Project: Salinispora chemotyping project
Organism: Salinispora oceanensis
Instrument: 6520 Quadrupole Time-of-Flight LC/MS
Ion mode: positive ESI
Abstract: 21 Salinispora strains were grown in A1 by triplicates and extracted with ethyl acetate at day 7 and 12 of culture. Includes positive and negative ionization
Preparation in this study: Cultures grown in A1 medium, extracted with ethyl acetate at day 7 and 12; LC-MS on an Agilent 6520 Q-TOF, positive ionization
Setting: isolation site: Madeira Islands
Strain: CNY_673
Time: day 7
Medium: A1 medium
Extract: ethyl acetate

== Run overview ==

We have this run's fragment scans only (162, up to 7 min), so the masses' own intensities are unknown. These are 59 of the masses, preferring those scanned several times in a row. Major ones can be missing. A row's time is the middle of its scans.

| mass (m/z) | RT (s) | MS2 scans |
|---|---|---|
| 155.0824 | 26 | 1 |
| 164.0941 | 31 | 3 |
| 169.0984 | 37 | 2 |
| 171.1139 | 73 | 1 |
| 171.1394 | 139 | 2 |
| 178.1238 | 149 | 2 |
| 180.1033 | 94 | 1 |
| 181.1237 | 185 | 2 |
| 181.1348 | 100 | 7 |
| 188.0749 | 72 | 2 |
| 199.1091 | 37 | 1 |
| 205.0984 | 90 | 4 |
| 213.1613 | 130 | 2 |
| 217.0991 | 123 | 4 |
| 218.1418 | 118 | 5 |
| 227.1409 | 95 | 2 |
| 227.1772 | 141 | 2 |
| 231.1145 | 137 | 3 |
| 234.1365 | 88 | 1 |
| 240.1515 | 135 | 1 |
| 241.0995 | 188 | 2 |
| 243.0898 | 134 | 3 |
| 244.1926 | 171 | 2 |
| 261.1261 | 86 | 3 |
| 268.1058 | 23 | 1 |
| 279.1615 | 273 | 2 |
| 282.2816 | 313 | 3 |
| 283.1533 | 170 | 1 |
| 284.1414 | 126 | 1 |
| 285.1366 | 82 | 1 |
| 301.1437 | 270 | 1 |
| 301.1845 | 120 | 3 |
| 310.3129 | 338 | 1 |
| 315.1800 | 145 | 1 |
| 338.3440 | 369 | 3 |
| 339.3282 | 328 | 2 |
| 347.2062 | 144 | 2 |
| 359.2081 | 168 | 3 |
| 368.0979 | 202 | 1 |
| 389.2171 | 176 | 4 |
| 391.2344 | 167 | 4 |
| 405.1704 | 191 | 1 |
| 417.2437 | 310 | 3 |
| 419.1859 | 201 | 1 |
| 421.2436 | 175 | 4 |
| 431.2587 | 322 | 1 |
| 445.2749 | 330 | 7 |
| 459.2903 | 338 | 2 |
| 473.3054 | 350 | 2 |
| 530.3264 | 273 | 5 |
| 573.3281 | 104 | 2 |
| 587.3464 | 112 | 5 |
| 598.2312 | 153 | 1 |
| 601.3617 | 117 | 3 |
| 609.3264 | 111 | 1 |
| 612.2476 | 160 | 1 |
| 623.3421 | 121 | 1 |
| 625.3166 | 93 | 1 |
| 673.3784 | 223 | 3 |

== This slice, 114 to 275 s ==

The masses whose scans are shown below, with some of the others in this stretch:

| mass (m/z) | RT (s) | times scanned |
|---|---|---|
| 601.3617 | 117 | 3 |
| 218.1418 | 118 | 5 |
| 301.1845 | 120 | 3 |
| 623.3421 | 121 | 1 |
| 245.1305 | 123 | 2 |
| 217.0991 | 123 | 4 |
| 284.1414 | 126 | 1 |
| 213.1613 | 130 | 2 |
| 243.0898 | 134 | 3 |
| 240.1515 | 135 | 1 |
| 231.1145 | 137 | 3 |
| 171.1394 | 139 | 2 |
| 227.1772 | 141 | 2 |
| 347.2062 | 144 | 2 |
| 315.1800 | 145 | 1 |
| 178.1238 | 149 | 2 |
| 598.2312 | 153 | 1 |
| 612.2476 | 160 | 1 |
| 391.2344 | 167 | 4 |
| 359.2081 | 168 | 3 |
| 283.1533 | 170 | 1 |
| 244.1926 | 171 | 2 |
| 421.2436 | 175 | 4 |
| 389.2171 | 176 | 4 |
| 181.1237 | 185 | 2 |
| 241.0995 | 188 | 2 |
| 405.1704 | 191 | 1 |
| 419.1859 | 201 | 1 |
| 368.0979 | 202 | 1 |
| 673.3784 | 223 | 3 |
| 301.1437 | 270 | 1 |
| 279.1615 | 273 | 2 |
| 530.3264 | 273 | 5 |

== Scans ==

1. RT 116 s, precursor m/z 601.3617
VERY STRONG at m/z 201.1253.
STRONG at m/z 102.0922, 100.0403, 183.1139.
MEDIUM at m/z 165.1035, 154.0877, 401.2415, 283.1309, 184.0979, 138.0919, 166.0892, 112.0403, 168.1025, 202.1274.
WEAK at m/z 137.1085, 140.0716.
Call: [M+H]+ of C27H48N6O9: deferrioxamine E, O=C1CCC(O)=NCCCCCN(O)C(=O)CCC(O)=NCCCCCN(O)C(=O)CCC(O)=NCCCCCN1O. (p = 0.94). Class: Macrolactams.
Possible structures for C27H48N6O9 [M+H]+ (probability): 94% deferrioxamine E, O=C1CCC(O)=NCCCCCN(O)C(=O)CCC(O)=NCCCCCN(O)C(=O)CCC(O)=NCCCCCN1O; 6% none of these
Peak assignments: 100.0403 C4H6NO2+; 102.0922 C5H12NO+; 112.0403 C5H6NO2+; 138.0919 C8H12NO+; 168.1025 C9H14NO2+; 183.1139 C9H15N2O2+; 201.1253 C12H15N3+•; 401.2415 C18H33N4O6+

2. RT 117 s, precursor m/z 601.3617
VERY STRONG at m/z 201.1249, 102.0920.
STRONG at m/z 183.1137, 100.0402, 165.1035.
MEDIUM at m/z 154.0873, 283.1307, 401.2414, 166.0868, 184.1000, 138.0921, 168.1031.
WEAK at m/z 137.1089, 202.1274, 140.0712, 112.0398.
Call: [M+H]+ of C27H48N6O9: deferrioxamine E, O=C1CCC(O)=NCCCCCN(O)C(=O)CCC(O)=NCCCCCN(O)C(=O)CCC(O)=NCCCCCN1O. (p = 0.94).
Possible structures for C27H48N6O9 [M+H]+ (probability): 94% deferrioxamine E, O=C1CCC(O)=NCCCCCN(O)C(=O)CCC(O)=NCCCCCN(O)C(=O)CCC(O)=NCCCCCN1O; 6% none of these
Peak assignments: 100.0402 C4H6NO2+; 102.0920 C5H12NO+; 138.0921 C8H12NO+; 166.0868 C9H12NO2+; 183.1137 C9H15N2O2+; 201.1249 C12H15N3+•; 401.2414 C18H33N4O6+

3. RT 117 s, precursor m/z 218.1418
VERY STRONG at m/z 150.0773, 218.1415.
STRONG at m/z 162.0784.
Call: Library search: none. No formula scored well. Precursor loses C4H8 to 162.0784, C5H8 to 150.0773.

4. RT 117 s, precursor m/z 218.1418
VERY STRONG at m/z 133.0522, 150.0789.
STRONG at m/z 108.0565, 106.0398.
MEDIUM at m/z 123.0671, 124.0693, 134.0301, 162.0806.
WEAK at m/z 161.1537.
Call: Best ion formula, uncertain: C11H16N5+. This scan alone may not settle the call.

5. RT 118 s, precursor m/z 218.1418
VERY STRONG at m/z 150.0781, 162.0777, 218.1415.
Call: C11H16N5+; most likely C11H15N5 as [M+H]+. No structure assigned. This scan alone may not settle the call. (p = 0.75).
Possible structures for C11H15N5 [M+H]+ (probability): 36% 9-methyl-N-(3-methylbut-2-enyl)purin-6-amine, CC(C)=CCNc1ncnc2c1ncn2C; 5% CC(C)=CCNc1ncnc2c1cnn2C; 5% 7-methyl-N-(3-methylbut-2-enyl)purin-6-amine, CC(C)=CCNc1ncnc2ncn(C)c12; 54% none of these
Peak assignments: 150.0781 C6H8N5+ loss of C5H8; 162.0777 C7H8N5+ loss of C4H8; 218.1415 C11H16N5+ (precursor)

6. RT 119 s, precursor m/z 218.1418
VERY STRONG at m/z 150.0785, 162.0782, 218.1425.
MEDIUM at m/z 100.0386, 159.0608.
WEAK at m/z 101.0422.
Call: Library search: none. No formula scored well. Precursor loses C4H8 to 162.0782, C5H8 to 150.0785.

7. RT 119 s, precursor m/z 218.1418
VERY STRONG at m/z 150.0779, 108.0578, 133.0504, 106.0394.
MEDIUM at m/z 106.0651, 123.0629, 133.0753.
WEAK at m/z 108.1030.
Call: C11H16N5+; most likely C11H15N5 as [M+H]+. No structure assigned. This scan alone may not settle the call. (p = 0.83).
Possible structures for C11H15N5 [M+H]+ (probability): 36% 9-methyl-N-(3-methylbut-2-enyl)purin-6-amine, CC(C)=CCNc1ncnc2c1ncn2C; 18% CC(C)=CCNc1ncnc2c1cnn2C; 11% 7-methyl-N-(3-methylbut-2-enyl)purin-6-amine, CC(C)=CCNc1ncnc2ncn(C)c12; 35% none of these
Peak assignments: 106.0394 C5H4N3+; 106.0651 C7H8N+; 133.0504 C6H5N4+ loss of C5H11N; 133.0753 C8H9N2+ loss of C3H7N3; 150.0779 C6H8N5+ loss of C5H8

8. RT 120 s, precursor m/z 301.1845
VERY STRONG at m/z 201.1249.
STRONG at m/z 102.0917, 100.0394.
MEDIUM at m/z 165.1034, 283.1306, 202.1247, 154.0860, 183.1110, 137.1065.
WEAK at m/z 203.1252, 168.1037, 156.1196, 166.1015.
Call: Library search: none. No formula scored well. By mass alone: 102.0917 C5H12NO+, 100.0394 C4H6NO2+.

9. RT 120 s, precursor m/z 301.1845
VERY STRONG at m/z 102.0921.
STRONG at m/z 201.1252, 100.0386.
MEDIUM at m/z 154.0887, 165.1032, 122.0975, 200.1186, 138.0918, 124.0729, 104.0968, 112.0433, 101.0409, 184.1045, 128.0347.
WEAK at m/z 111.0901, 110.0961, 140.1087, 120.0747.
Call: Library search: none. No formula scored well. By mass alone: 102.0921 C5H12NO+, 100.0386 C4H6NO2+.

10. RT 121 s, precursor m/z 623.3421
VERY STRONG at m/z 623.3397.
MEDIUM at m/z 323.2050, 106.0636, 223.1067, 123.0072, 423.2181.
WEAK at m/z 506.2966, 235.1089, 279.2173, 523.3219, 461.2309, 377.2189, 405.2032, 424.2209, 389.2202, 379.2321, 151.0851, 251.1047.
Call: Elutes with scan 1, and together they fit one molecule, C27H48N6O9, as [M+H]+ there and [M+Na]+ here. [M+Na]+ of C27H48N6O9, probably deferrioxamine E, O=C1CCC(O)=NCCCCCN(O)C(=O)CCC(O)=NCCCCCN(O)C(=O)CCC(O)=NCCCCCN1O. (p = 0.81).
Possible structures for C27H48N6O9 [M+Na]+ (probability): 81% deferrioxamine E, O=C1CCC(O)=NCCCCCN(O)C(=O)CCC(O)=NCCCCCN(O)C(=O)CCC(O)=NCCCCCN1O; 19% none of these
Peak assignments: 106.0636 C5H9NNa+; 223.1067 C11H15N2O3+; 623.3397 C27H48N6NaO9+ (precursor)

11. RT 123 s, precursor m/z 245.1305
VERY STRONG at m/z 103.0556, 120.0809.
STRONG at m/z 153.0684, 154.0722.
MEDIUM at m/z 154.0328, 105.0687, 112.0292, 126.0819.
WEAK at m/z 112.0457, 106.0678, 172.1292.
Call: Ion formula C14H17N2O2+; adduct and structure open. This scan alone may not settle the call. (p = 0.96).
Peak assignments: 105.0687 C8H9+; 120.0809 C8H10N+; 153.0684 C12H9+ loss of C2H8N2O2; 154.0722 C7H10N2O2+•

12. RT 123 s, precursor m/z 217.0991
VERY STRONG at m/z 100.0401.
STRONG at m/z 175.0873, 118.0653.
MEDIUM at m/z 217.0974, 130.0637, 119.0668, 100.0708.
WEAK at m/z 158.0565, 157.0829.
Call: [M+H]+ of C12H12N2O2, probably N-Acetyl-beta-oxotryptamine, CC(=O)NCC(=O)c1c[nH]c2ccccc12. (p = 0.71).
Possible structures for C12H12N2O2 [M+H]+ (probability): 71% N-Acetyl-beta-oxotryptamine, CC(=O)NCC(=O)c1c[nH]c2ccccc12; 29% none of these
Peak assignments: 100.0401 C4H6NO2+ (piece *C(=O)CNC(C)=O); 118.0653 C8H8N+ (piece *c1c[nH]c2ccccc12); 130.0637 C9H8N+ indolylmethyl (quinolinium); 175.0873 C10H11N2O+ loss of C2H2O; 217.0974 C12H13N2O2+ (precursor)

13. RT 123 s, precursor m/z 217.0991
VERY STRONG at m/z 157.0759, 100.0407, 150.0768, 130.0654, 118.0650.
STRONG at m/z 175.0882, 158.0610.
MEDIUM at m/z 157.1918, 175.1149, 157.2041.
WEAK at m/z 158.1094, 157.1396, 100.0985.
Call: Ion formula C12H13N2O2+; adduct and structure open. This scan alone may not settle the call.

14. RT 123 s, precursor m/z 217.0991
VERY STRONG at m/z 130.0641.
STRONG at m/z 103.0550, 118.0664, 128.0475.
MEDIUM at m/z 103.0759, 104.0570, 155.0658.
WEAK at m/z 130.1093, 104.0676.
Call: C12H13N2O2+; most likely C12H12N2O2 as [M+H]+. No structure assigned. This scan alone may not settle the call. (p = 0.77).
Peak assignments: 103.0550 C8H7+; 130.0641 C9H8N+ loss of C3H5NO2

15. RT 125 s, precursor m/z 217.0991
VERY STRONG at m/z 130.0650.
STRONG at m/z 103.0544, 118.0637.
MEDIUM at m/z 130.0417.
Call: Best ion formula, uncertain: C12H13N2O2+. This scan alone may not settle the call. (p = 0.58).
Possible structures for C12H12N2O2 [M+H]+ (probability): 37% N-Acetyl-beta-oxotryptamine, CC(=O)NCC(=O)c1c[nH]c2ccccc12; 63% none of these
Peak assignments: 103.0544 C8H7+; 118.0637 C8H8N+ loss of C4H5NO2; 130.0417 C9H6O+•; 130.0650 C9H8N+ loss of C3H5NO2

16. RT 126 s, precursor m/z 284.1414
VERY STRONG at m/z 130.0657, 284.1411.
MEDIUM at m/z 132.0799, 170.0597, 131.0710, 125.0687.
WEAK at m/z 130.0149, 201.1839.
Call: [M+H]+, C16H17N3O2, O=C1NC(Cc2c[nH]c3ccccc23)C(=O)N2CCCC12, cyclo(L-Trp-L-Pro) [level 2].
Peak assignments: 130.0657 C9H8N+ indolylmethyl (quinolinium); 132.0799 C9H10N+ (piece *Cc1c[nH]c2ccccc12); 170.0597 C11H8NO+; 284.1411 C16H18N3O2+ (precursor)

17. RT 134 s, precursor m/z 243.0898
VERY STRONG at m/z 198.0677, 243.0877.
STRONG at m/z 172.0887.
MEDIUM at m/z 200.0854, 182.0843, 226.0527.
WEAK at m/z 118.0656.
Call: Ion formula C12H11N4O2+; adduct and structure open. This scan alone may not settle the call.

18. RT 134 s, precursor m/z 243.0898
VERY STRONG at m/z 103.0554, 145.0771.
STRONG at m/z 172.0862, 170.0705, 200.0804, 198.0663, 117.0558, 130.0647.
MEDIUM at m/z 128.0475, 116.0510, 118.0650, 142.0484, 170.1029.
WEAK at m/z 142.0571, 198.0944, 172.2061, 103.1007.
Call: Tentatively lumichrome, Cc1cc2nc3[nH]c(=O)[nH]c(=O)c3nc2cc1C (C12H10N4O2, [M+H]+).

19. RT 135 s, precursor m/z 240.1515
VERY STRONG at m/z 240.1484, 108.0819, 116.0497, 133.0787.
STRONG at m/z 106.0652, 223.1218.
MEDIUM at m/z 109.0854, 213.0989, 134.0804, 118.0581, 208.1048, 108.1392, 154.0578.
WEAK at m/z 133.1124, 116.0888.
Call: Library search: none. No formula scored well. By mass alone: 116.0497 C8H6N+, 106.0652 C7H8N+.

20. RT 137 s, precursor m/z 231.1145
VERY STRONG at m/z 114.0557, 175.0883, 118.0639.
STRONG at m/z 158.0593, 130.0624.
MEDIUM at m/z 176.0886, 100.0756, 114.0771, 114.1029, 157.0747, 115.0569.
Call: [M+H]+ of C13H14N2O2, probably N-[2-(1H-indol-3-yl)-2-oxoethyl]propanamide, CCC(=O)NCC(=O)c1c[nH]c2ccccc12. This scan alone may not settle the call. (p = 0.71).
Possible structures for C13H14N2O2 [M+H]+ (probability): 71% N-[2-(1H-indol-3-yl)-2-oxoethyl]propanamide, CCC(=O)NCC(=O)c1c[nH]c2ccccc12; 29% none of these
Peak assignments: 100.0756 C5H10NO+; 114.0557 C5H8NO2+ (piece *C(=O)CNC(=O)CC); 118.0639 C8H8N+ (piece *c1c[nH]c2ccccc12); 157.0747 C10H9N2+ loss of C3H6O2; 158.0593 C10H8NO+ (piece *CC(=O)c1c[nH]c2ccccc12)

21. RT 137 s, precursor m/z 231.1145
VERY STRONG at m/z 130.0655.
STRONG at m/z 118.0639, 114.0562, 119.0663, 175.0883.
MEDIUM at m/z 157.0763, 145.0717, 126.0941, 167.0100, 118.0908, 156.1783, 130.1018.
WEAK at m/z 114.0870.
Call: C13H15N2O2+; most likely C13H14N2O2 as [M+H]+. No structure assigned. This scan alone may not settle the call. (p = 0.85).
Peak assignments: 118.0639 C8H8N+; 130.0655 C9H8N+; 157.0763 C10H9N2+ loss of C3H6O2

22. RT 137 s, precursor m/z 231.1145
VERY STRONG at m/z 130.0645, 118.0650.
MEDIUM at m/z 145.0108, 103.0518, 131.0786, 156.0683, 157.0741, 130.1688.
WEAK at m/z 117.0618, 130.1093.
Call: C13H15N2O2+; most likely C13H14N2O2 as [M+H]+. No structure assigned. This scan alone may not settle the call. (p = 0.85).
Possible structures for C13H14N2O2 [M+H]+ (probability): 20% CCOC(=O)C(C#N)=CC=C1C=CN(C)C=C1; 80% none of these
Peak assignments: 118.0650 C8H8N+; 130.0645 C9H8N+; 156.0683 C10H8N2+•

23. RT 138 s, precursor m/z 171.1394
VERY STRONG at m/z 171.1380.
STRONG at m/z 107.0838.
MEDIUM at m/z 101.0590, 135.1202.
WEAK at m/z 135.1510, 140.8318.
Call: Ion formula C10H19O2+; adduct and structure open. This scan alone may not settle the call.

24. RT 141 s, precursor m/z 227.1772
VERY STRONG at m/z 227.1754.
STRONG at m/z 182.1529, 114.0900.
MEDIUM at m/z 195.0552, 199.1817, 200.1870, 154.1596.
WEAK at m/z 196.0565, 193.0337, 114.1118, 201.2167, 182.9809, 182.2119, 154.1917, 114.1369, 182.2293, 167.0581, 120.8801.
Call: Best ion formula, uncertain: C12H23N2O2+. This scan alone may not settle the call.

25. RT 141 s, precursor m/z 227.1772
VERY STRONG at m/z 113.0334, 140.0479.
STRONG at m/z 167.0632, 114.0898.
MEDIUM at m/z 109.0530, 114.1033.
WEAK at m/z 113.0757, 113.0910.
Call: Best ion formula, uncertain: C12H23N2O2+. This scan alone may not settle the call. Some main peaks are unassigned, so the spectrum may be mixed.

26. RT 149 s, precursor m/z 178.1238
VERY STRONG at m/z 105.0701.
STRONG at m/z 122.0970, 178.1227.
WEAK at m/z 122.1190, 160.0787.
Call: C11H16NO+; most likely C11H15NO as [M+H]+. No structure assigned. (p = 0.95).
Possible structures for C11H15NO [M+H]+ (probability): 12% N-Phenethylpropionamide, CCC(=O)NCCc1ccccc1; 88% none of these
Peak assignments: 105.0701 C8H9+ loss of C3H7NO; 122.0970 C8H12N+ loss of C3H4O; 178.1227 C11H16NO+ (precursor)

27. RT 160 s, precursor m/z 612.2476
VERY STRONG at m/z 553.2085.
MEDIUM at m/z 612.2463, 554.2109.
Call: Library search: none. Tentative formulas, best first: C25H42NO16+, score 0.14; C32H38NO11+, score 0.13.

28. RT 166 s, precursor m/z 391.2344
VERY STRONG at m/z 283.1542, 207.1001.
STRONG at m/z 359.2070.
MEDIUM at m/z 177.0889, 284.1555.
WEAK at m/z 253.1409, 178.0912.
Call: [M+H]+ of C15H30N6O6: Hexa(methoxymethyl)melamine, COCN(COC)c1nc(N(COC)COC)nc(N(COC)COC)n1. (p = 0.95).
Possible structures for C15H30N6O6 [M+H]+ (probability): 95% Hexa(methoxymethyl)melamine, COCN(COC)c1nc(N(COC)COC)nc(N(COC)COC)n1; 5% none of these
Peak assignments: 177.0889 C7H9N6+; 283.1542 C13H21N3O4+•

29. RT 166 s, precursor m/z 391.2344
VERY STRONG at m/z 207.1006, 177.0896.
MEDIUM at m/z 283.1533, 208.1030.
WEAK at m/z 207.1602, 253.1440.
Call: [M+H]+ of C15H30N6O6: Hexa(methoxymethyl)melamine, COCN(COC)c1nc(N(COC)COC)nc(N(COC)COC)n1. (p = 0.93).
Possible structures for C15H30N6O6 [M+H]+ (probability): 93% Hexa(methoxymethyl)melamine, COCN(COC)c1nc(N(COC)COC)nc(N(COC)COC)n1; 7% none of these
Peak assignments: 283.1533 C13H21N3O4+•

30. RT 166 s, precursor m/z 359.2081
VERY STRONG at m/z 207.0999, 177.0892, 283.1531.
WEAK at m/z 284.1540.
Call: Ion formula C14H27N6O5+; adduct and structure open. (p = 0.97).
Peak assignments: 283.1531 C13H21N3O4+•

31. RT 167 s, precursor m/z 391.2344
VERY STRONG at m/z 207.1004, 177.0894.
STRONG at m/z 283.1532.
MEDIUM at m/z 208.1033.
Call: [M+H]+ of C15H30N6O6: Hexa(methoxymethyl)melamine, COCN(COC)c1nc(N(COC)COC)nc(N(COC)COC)n1. (p = 0.95).
Possible structures for C15H30N6O6 [M+H]+ (probability): 95% Hexa(methoxymethyl)melamine, COCN(COC)c1nc(N(COC)COC)nc(N(COC)COC)n1; 5% none of these
Peak assignments: 283.1532 C13H21N3O4+•

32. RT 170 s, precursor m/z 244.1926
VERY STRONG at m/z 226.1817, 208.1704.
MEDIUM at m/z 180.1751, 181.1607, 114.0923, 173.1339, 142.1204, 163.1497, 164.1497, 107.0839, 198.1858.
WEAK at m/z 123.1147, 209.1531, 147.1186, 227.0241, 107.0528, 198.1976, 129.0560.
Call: Best ion formula, uncertain: C13H26NO3+. This scan alone may not settle the call.

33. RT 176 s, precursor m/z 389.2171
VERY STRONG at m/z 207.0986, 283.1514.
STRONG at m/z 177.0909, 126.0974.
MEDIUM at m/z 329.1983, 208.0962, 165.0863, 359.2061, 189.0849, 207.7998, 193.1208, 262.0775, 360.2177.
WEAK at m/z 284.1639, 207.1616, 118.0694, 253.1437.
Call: C15H29N6O6+; most likely C15H28N6O6 as [M+H]+. No structure assigned. (p = 0.73).
Possible structures for C15H28N6O6 [M+H]+ (probability): 9% COCN(COC)c1nc(N(COC)COC)nc(N2COC(C)OC2)n1; 6% COCN(CC=O)c1nc(N(COC)COC)nc(N(COC)COC)n1; 85% none of these
Peak assignments: 165.0863 C5H13N2O4+; 177.0909 C11H13O2+; 208.0962 C11H14NO3+; 262.0775 C7H12N5O6+; 283.1514 C11H19N6O3+

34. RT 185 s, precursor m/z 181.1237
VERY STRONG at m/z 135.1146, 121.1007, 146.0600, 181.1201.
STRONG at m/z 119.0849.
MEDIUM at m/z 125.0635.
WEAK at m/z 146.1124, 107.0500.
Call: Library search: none. No formula scored well. Precursor loses C2H4O2 to 121.1007. By mass alone: 121.1007 C9H13+.

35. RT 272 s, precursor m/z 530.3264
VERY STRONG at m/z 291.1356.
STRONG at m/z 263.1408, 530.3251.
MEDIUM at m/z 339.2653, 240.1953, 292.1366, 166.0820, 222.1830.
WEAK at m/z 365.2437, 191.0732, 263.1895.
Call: Ion C23H45N7O5P+; neutral C23H44N7O5P, RDBE 6; structure open.

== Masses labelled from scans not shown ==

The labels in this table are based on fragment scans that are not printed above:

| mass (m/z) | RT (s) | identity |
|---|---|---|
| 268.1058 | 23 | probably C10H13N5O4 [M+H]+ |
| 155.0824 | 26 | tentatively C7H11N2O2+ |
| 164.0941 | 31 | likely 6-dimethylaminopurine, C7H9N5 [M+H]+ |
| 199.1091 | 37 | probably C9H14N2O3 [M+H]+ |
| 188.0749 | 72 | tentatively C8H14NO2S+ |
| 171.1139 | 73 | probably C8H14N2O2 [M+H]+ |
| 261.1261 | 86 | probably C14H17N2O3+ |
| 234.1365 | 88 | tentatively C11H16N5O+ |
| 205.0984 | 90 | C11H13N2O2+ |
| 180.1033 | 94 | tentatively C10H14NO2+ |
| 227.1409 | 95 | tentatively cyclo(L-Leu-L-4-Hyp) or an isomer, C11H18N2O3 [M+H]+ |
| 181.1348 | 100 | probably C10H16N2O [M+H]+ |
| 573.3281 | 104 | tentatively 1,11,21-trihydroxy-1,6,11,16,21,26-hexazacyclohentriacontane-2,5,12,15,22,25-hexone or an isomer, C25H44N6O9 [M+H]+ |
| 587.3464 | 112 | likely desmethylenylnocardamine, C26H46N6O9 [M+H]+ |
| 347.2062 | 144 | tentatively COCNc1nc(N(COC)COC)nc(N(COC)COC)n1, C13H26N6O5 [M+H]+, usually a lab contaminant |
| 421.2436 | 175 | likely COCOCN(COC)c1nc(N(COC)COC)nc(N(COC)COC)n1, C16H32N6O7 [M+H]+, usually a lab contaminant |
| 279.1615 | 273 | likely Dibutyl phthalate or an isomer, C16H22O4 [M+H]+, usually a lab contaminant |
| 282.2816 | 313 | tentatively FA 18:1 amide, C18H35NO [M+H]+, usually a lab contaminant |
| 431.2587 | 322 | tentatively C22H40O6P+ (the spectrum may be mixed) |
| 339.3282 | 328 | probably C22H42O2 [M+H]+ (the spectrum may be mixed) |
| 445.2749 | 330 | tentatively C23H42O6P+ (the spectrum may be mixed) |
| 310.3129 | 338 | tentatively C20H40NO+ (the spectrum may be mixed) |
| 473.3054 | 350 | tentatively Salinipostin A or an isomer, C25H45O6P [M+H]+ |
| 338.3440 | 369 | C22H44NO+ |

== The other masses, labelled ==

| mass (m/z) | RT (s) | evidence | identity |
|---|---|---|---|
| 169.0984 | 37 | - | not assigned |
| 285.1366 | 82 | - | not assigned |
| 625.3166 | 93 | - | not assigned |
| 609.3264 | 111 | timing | probably [M+Na]+ of the molecule that gives 587.3464 (likely desmethylenylnocardamine) |
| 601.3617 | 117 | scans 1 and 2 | deferrioxamine E, C27H48N6O9 [M+H]+ |
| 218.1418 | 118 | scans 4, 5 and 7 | probably C11H15N5 [M+H]+ |
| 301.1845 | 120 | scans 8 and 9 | not assigned |
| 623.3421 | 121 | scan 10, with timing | probably [M+Na]+ of the molecule that gives 601.3617 (deferrioxamine E) |
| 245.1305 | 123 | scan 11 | probably C14H17N2O2+ |
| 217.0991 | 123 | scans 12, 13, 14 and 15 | likely N-Acetyl-beta-oxotryptamine, C12H12N2O2 [M+H]+ |
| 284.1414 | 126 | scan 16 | putatively cyclo(L-Trp-L-Pro), C16H17N3O2 [M+H]+ |
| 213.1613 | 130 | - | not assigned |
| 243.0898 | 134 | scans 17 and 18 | tentatively lumichrome, C12H10N4O2 [M+H]+ |
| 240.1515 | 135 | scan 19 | not assigned |
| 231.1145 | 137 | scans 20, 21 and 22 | likely N-[2-(1H-indol-3-yl)-2-oxoethyl]propanamide, C13H14N2O2 [M+H]+ |
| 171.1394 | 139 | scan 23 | probably C10H19O2+ |
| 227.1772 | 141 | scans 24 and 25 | tentatively C12H23N2O2+ |
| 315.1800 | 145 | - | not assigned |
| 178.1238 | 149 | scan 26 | probably C11H15NO [M+H]+ |
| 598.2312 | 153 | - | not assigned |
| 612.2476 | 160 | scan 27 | not assigned |
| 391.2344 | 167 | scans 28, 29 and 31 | Hexa(methoxymethyl)melamine, C15H30N6O6 [M+H]+, usually a lab contaminant |
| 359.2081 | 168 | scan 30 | C14H27N6O5+ |
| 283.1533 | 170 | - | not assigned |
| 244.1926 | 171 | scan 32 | tentatively C13H26NO3+ |
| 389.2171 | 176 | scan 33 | probably C15H28N6O6 [M+H]+ |
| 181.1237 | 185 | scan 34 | not assigned |
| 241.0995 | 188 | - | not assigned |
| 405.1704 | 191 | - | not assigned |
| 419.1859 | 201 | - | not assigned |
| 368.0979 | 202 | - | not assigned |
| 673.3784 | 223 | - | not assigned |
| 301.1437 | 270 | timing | probably [M+Na]+ of the molecule that gives 279.1615 (likely Dibutyl phthalate or an isomer), usually a lab contaminant |
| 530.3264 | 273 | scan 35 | C23H45N7O5P+ |
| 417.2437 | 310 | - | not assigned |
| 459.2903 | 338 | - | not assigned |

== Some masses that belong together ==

- At 112 s, 2 masses probably come from one molecule, likely desmethylenylnocardamine (C26H46N6O9): 587.3464 [M+H]+ and 609.3264 [M+Na]+.
- At 117 s, 2 masses probably come from one molecule, deferrioxamine E (C27H48N6O9): 601.3617 [M+H]+ and 623.3421 [M+Na]+.
- At 273 s, 2 masses probably come from one molecule, likely Dibutyl phthalate or an isomer (C16H22O4), usually a lab contaminant: 279.1615 [M+H]+ and 301.1437 [M+Na]+.